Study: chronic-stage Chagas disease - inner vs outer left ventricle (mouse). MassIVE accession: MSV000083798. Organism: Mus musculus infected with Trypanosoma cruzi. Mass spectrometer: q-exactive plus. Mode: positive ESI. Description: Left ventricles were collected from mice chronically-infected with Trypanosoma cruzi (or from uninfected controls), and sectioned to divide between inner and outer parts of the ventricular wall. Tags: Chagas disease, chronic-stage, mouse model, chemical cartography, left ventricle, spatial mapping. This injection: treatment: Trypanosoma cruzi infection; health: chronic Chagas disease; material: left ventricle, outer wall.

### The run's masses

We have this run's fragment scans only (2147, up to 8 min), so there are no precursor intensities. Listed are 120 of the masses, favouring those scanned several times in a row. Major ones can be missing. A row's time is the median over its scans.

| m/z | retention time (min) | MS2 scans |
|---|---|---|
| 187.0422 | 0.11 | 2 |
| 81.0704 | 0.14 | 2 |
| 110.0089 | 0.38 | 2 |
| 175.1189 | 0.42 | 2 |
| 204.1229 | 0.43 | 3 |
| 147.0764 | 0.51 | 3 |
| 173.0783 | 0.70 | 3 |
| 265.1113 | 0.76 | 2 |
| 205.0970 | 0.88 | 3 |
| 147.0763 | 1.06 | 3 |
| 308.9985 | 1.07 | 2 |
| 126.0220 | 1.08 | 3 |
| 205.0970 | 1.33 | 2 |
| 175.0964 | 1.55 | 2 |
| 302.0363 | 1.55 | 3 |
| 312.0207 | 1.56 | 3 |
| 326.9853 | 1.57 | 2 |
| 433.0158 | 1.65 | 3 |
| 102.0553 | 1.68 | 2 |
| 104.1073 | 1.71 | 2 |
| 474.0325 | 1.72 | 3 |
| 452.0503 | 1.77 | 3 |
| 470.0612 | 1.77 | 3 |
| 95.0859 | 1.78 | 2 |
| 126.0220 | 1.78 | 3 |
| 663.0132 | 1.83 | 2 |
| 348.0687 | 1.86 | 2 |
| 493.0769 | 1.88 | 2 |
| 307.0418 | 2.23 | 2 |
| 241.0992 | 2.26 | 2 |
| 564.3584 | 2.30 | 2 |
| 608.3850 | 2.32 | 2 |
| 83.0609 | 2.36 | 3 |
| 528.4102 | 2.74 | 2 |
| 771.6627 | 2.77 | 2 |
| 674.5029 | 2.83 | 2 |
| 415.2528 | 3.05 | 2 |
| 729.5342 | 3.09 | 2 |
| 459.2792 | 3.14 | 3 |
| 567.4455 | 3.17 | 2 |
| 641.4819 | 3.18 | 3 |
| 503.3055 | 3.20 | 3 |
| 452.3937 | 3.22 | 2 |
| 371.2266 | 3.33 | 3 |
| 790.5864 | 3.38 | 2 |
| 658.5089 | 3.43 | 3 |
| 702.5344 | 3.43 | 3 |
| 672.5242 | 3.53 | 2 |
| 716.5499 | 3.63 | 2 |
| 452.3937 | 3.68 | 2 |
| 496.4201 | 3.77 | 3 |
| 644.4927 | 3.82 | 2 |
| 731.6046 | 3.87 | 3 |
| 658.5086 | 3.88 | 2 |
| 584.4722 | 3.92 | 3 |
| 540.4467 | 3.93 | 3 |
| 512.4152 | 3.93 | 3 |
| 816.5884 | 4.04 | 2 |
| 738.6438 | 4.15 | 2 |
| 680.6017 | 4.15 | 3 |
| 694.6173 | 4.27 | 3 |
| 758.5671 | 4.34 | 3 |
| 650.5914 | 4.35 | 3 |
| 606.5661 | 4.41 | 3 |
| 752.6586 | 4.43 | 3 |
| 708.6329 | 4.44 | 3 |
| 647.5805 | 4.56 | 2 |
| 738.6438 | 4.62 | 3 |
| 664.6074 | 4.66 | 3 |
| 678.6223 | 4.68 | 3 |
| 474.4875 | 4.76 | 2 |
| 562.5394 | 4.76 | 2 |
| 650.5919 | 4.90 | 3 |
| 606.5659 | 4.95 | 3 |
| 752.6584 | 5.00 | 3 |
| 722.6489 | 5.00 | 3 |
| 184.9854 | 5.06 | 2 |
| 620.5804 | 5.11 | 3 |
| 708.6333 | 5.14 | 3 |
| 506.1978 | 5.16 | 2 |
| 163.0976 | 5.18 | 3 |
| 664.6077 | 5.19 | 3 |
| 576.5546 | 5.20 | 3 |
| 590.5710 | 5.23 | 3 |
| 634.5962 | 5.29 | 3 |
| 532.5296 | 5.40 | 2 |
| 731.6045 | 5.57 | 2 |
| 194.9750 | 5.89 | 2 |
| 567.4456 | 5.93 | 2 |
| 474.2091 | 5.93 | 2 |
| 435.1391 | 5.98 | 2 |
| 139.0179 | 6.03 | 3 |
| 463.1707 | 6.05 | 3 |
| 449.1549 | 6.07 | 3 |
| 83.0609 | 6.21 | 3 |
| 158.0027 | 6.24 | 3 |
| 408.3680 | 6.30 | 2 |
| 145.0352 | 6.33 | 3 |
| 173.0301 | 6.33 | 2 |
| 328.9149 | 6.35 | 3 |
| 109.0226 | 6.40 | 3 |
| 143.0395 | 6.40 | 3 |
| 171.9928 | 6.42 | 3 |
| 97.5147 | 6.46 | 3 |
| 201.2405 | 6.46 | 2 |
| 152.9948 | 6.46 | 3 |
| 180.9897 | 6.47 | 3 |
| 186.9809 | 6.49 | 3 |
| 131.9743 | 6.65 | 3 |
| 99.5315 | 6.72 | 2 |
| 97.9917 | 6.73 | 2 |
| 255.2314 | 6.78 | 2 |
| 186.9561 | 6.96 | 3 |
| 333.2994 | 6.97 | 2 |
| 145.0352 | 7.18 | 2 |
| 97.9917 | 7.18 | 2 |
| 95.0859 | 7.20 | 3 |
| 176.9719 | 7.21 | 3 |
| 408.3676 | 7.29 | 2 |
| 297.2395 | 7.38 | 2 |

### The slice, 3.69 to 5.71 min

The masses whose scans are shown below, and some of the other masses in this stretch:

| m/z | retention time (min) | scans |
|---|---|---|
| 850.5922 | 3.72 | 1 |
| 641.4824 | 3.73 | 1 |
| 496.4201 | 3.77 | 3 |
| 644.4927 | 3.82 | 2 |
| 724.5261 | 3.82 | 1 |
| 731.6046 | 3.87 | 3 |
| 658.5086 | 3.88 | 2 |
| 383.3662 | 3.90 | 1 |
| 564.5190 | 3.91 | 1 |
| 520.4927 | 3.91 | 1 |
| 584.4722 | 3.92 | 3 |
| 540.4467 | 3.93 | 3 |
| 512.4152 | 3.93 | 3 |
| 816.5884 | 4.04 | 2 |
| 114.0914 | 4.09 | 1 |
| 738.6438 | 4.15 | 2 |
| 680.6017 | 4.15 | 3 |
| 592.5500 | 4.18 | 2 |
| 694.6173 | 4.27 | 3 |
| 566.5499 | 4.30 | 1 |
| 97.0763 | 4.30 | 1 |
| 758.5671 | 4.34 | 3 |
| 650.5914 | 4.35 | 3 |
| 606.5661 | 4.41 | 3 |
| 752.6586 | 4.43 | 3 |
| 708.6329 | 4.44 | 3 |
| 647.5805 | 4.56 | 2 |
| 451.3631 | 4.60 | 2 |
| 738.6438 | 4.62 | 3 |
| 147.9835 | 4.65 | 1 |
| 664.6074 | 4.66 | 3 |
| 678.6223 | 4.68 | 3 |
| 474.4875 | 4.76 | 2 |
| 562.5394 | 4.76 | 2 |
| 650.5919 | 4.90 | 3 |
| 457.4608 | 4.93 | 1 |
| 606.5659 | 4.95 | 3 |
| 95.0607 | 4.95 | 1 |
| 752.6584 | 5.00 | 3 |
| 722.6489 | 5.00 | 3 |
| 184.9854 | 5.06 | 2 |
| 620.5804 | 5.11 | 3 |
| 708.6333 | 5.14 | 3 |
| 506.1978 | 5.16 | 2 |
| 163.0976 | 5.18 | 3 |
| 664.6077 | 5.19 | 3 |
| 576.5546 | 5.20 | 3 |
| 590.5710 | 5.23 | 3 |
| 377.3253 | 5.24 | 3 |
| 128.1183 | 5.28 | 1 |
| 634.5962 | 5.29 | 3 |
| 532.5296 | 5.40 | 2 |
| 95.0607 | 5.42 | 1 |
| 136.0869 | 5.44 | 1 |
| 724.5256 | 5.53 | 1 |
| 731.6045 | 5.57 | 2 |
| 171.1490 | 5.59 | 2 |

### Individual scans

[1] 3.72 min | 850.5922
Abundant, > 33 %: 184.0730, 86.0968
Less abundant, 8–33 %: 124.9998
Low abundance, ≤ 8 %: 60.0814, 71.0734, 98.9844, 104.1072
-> A weak lead: PC 40:6;O, C48H84NO9P, [M+H]+. Estimated probability 0.68.

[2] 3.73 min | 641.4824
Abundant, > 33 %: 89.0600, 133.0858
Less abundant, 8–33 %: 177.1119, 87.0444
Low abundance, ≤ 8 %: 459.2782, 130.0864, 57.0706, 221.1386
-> C33H69O11+; most likely C33H68O11 as [M+H]+. No structure assigned. Estimated probability 0.95. Class: Organooxygen compounds.

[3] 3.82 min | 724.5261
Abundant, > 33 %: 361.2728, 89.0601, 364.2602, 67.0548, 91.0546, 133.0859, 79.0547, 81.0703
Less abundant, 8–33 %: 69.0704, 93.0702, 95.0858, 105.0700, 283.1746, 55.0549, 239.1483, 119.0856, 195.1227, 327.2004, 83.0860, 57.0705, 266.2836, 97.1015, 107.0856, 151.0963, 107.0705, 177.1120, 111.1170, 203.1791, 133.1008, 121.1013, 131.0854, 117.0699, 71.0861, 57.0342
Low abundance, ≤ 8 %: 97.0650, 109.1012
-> Composition C41H75NO7P+; not identified further. Estimated probability 1.00. Class: Glycerophospholipids.

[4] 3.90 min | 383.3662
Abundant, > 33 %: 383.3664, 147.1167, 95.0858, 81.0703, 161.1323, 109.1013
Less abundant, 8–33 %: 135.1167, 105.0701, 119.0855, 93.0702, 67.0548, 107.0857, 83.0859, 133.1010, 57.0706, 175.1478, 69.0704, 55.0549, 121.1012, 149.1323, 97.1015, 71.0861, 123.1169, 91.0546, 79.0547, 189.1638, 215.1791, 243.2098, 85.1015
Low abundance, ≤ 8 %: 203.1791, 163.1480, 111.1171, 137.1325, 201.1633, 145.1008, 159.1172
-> Composition C28H47+; not identified further. Estimated probability 1.00.
Chance of each structure:
0.26 Campesterol, CC(C)C(C)CCC(C)C1CCC2C3CC=C4CC(O)CCC4(C)C3CCC12C as [M+H-H2O]+
0.04 6alpha-hydroxycampestanol, CC(C)C(C)CCC(C)C1CCC2C3CC(O)C4CC(O)CCC4(C)C3CCC12C as [M+H-2H2O]+
0.70 none of these

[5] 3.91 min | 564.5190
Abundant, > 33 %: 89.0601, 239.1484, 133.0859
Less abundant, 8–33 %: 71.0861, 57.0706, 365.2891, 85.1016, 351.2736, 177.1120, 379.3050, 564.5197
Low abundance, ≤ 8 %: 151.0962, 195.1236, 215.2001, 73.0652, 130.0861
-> C32H70NO6+; most likely C32H66O6 as [M+NH4]+. No structure assigned. Estimated probability 0.97. Class: Organooxygen compounds.
Chance of each structure for C32H66O6 [M+NH4]+:
0.49 2-[2-[2-[2-(2-docosoxyethoxy)ethoxy]ethoxy]ethoxy]ethanol, CCCCCCCCCCCCCCCCCCCCCCOCCOCCOCCOCCOCCO
0.04 CCCCCCCCCCCCOCCOCCOCCOCCOCCOCCCCCCCCCC
0.47 none of these

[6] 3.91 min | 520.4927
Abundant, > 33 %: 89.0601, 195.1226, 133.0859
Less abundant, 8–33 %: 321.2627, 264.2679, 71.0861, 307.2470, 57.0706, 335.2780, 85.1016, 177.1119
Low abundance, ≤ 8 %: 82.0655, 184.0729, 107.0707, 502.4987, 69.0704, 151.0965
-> Composition C30H66NO5+; not identified further. Estimated probability 0.99.

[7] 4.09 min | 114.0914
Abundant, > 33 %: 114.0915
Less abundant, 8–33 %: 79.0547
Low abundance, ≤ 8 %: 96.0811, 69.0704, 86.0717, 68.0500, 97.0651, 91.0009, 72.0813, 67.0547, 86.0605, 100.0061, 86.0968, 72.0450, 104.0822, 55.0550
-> Composition C6H12NO+; not identified further. Estimated probability 1.00.

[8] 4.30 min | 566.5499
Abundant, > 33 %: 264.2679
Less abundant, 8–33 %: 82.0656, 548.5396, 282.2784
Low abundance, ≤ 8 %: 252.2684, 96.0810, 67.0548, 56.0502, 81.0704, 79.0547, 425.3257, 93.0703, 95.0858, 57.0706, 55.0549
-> [M+H]+ of Cer 18:1;O2/18:0, C36H71NO3 (rule-based lipid annotation).

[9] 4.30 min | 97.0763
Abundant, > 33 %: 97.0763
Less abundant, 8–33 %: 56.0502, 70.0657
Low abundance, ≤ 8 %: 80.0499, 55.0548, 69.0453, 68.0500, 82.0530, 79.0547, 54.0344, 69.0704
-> Composition C5H9N2+; not identified further. Estimated probability 1.00.

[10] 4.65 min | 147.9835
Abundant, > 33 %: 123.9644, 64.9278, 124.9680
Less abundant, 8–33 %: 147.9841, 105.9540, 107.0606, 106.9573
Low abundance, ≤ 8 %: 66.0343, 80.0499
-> Reads as inorganic or metal-containing ion. Estimated probability 0.80.

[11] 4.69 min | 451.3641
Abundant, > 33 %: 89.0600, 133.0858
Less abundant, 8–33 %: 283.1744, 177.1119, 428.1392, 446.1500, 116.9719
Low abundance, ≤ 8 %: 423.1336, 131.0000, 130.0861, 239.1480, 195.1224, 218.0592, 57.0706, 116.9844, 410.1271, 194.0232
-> By mass alone: 89.0600 C4H9O2+. Possible markers: 89.0600 (polyethylene glycol unit). Ranked ion formulas (unconfirmed): C24H51O7+, score 0.15.

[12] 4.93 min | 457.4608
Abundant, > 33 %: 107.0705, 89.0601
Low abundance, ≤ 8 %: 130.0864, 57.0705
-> Ion formula probably C29H61O3+. Estimated probability 0.65.
Chance of each structure for C29H60O3 [M+H]+:
0.15 CCCCCCCCCCCCCCCCCCCCCCCCCOCCOCCO (in silico)
0.85 none of these

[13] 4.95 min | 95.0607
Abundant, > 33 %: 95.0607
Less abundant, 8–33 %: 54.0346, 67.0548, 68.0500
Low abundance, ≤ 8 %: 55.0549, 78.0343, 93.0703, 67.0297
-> Composition C5H7N2+; not identified further. Estimated probability 1.00.

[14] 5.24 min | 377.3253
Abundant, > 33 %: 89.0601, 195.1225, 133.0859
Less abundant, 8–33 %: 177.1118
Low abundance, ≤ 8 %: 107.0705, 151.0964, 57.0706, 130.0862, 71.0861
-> [M+H]+ of C21H44O5; a weak lead is 2-[2-[2-(2-tridecoxyethoxy)ethoxy]ethoxy]ethanol, CCCCCCCCCCCCCOCCOCCOCCOCCO or something close to it. Estimated probability 0.52.
Chance of each structure for C21H44O5 [M+H]+:
0.35 2-[2-[2-(2-tridecoxyethoxy)ethoxy]ethoxy]ethanol, CCCCCCCCCCCCCOCCOCCOCCOCCO
0.65 none of these

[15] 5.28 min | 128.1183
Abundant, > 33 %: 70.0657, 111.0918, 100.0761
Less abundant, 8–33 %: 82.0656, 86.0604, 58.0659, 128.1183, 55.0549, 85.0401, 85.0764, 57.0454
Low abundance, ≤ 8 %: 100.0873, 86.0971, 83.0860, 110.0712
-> Composition C6H14N3+; not identified further. Estimated probability 1.00.
Chance of each structure for C6H13N3 [M+H]+:
0.10 3-(3-aminopropylamino)propanenitrile, N#CCCNCCCN
0.06 (2-methyl-1,4,5,6-tetrahydropyrimidin-6-yl)methanamine, CC1=NCCC(CN)N1
0.84 none of these

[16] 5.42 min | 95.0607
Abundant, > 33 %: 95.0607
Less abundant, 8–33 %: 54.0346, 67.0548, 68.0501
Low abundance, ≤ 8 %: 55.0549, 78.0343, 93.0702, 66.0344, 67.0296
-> Composition C5H7N2+; not identified further. Estimated probability 1.00.

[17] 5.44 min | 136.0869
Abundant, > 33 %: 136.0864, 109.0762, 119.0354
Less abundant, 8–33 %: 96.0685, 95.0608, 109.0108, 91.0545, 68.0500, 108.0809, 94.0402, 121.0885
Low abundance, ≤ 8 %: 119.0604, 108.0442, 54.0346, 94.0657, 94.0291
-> Composition C7H10N3+; not identified further. Estimated probability 1.00.

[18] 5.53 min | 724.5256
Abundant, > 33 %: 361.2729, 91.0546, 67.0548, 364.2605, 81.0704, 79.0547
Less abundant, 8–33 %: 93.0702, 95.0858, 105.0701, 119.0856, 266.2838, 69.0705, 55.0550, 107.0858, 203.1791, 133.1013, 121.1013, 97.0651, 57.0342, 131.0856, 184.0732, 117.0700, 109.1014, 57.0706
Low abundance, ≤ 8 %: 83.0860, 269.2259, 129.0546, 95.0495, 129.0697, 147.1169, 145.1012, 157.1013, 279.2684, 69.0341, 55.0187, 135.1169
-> Composition C41H75NO7P+; not identified further. Estimated probability 1.00. Class: Glycerophospholipids.

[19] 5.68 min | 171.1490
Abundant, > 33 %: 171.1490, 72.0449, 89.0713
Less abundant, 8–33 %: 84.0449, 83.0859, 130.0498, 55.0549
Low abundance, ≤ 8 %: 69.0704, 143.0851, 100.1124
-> C9H19N2O+; most likely C9H18N2O as [M+H]+. No structure assigned. Estimated probability 0.92.
Chance of each structure for C9H18N2O [M+H]+:
0.10 3-Cyclohexyl-1,1-dimethylurea, CN(C)C(=O)NC1CCCCC1
0.90 none of these

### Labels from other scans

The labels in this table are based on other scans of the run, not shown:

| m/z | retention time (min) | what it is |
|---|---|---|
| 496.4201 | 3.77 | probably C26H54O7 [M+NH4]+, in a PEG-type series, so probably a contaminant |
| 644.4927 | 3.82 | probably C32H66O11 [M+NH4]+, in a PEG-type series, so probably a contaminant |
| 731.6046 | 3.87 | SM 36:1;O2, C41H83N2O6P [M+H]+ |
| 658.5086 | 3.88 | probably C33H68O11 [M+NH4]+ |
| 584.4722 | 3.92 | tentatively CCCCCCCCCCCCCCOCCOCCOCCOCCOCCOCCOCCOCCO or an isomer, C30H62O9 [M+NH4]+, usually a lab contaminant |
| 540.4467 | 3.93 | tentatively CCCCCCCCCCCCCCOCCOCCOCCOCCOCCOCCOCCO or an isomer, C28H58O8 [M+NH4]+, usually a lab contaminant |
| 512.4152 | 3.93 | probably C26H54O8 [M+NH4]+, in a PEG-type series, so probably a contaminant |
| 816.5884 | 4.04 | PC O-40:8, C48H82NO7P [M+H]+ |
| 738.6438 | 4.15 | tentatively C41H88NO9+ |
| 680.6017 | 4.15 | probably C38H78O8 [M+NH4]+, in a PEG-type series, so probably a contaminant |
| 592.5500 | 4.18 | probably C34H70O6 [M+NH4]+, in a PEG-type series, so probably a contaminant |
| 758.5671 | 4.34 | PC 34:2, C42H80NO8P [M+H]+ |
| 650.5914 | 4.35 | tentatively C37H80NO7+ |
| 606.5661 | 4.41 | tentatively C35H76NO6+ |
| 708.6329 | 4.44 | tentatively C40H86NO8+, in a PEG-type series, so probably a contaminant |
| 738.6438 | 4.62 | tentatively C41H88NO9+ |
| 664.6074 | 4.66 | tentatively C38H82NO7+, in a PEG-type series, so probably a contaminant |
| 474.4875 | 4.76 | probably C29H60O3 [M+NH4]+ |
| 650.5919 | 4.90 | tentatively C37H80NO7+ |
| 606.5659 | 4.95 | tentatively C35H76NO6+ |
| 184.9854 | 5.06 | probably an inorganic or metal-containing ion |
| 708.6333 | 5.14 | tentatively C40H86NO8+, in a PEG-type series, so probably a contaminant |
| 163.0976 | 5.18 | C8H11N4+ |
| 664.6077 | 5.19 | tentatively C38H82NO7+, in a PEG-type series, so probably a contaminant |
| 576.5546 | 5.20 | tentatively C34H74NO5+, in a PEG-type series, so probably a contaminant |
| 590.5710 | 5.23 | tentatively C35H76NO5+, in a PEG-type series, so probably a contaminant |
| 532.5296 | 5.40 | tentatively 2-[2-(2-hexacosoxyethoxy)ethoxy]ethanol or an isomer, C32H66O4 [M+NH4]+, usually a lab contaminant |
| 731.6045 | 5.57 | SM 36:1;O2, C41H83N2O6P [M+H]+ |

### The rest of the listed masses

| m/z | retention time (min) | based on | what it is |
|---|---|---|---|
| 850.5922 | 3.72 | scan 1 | tentatively PC 40:6;O, C48H84NO9P [M+H]+ |
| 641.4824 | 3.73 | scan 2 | probably C33H68O11 [M+H]+ |
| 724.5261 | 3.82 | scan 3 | C41H75NO7P+ |
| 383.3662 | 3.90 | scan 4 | C28H47+ |
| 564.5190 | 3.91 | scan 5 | probably C32H66O6 [M+NH4]+ |
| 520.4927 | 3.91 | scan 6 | C30H66NO5+ |
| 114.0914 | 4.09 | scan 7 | C6H12NO+ |
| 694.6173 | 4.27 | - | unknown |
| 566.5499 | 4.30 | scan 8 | Cer 18:1;O2/18:0, C36H71NO3 [M+H]+ |
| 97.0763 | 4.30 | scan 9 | C5H9N2+ |
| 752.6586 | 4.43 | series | likely a PEG-type polymer or detergent, one of a series with steps of C2H4O |
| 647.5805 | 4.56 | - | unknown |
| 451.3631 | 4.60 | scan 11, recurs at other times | unknown (perhaps background, or a peak's tail) |
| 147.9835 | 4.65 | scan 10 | probably an inorganic or metal-containing ion |
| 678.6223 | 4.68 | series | likely a PEG-type polymer or detergent, one of a series with steps of C2H4O |
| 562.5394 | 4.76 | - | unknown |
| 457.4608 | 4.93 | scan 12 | tentatively C29H61O3+ |
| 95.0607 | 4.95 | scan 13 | C5H7N2+ |
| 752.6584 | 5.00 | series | likely a PEG-type polymer or detergent, one of a series with steps of C2H4O |
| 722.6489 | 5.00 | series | likely a PEG-type polymer or detergent, one of a series with steps of C2H4O |
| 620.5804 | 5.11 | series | likely a PEG-type polymer or detergent, one of a series with steps of C2H4O |
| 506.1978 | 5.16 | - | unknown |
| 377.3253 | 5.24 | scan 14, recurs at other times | tentatively 2-[2-[2-(2-tridecoxyethoxy)ethoxy]ethoxy]ethanol or an isomer, C21H44O5 [M+H]+, usually a lab contaminant (perhaps background, or a peak's tail) |
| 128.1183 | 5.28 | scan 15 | C6H14N3+ |
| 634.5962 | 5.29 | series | likely a PEG-type polymer or detergent, one of a series with steps of C2H4O |
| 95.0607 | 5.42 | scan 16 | C5H7N2+ |
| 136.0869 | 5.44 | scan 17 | C7H10N3+ |
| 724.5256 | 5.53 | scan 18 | C41H75NO7P+ |
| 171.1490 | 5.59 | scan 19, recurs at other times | probably C9H18N2O [M+H]+ (perhaps background, or a peak's tail) |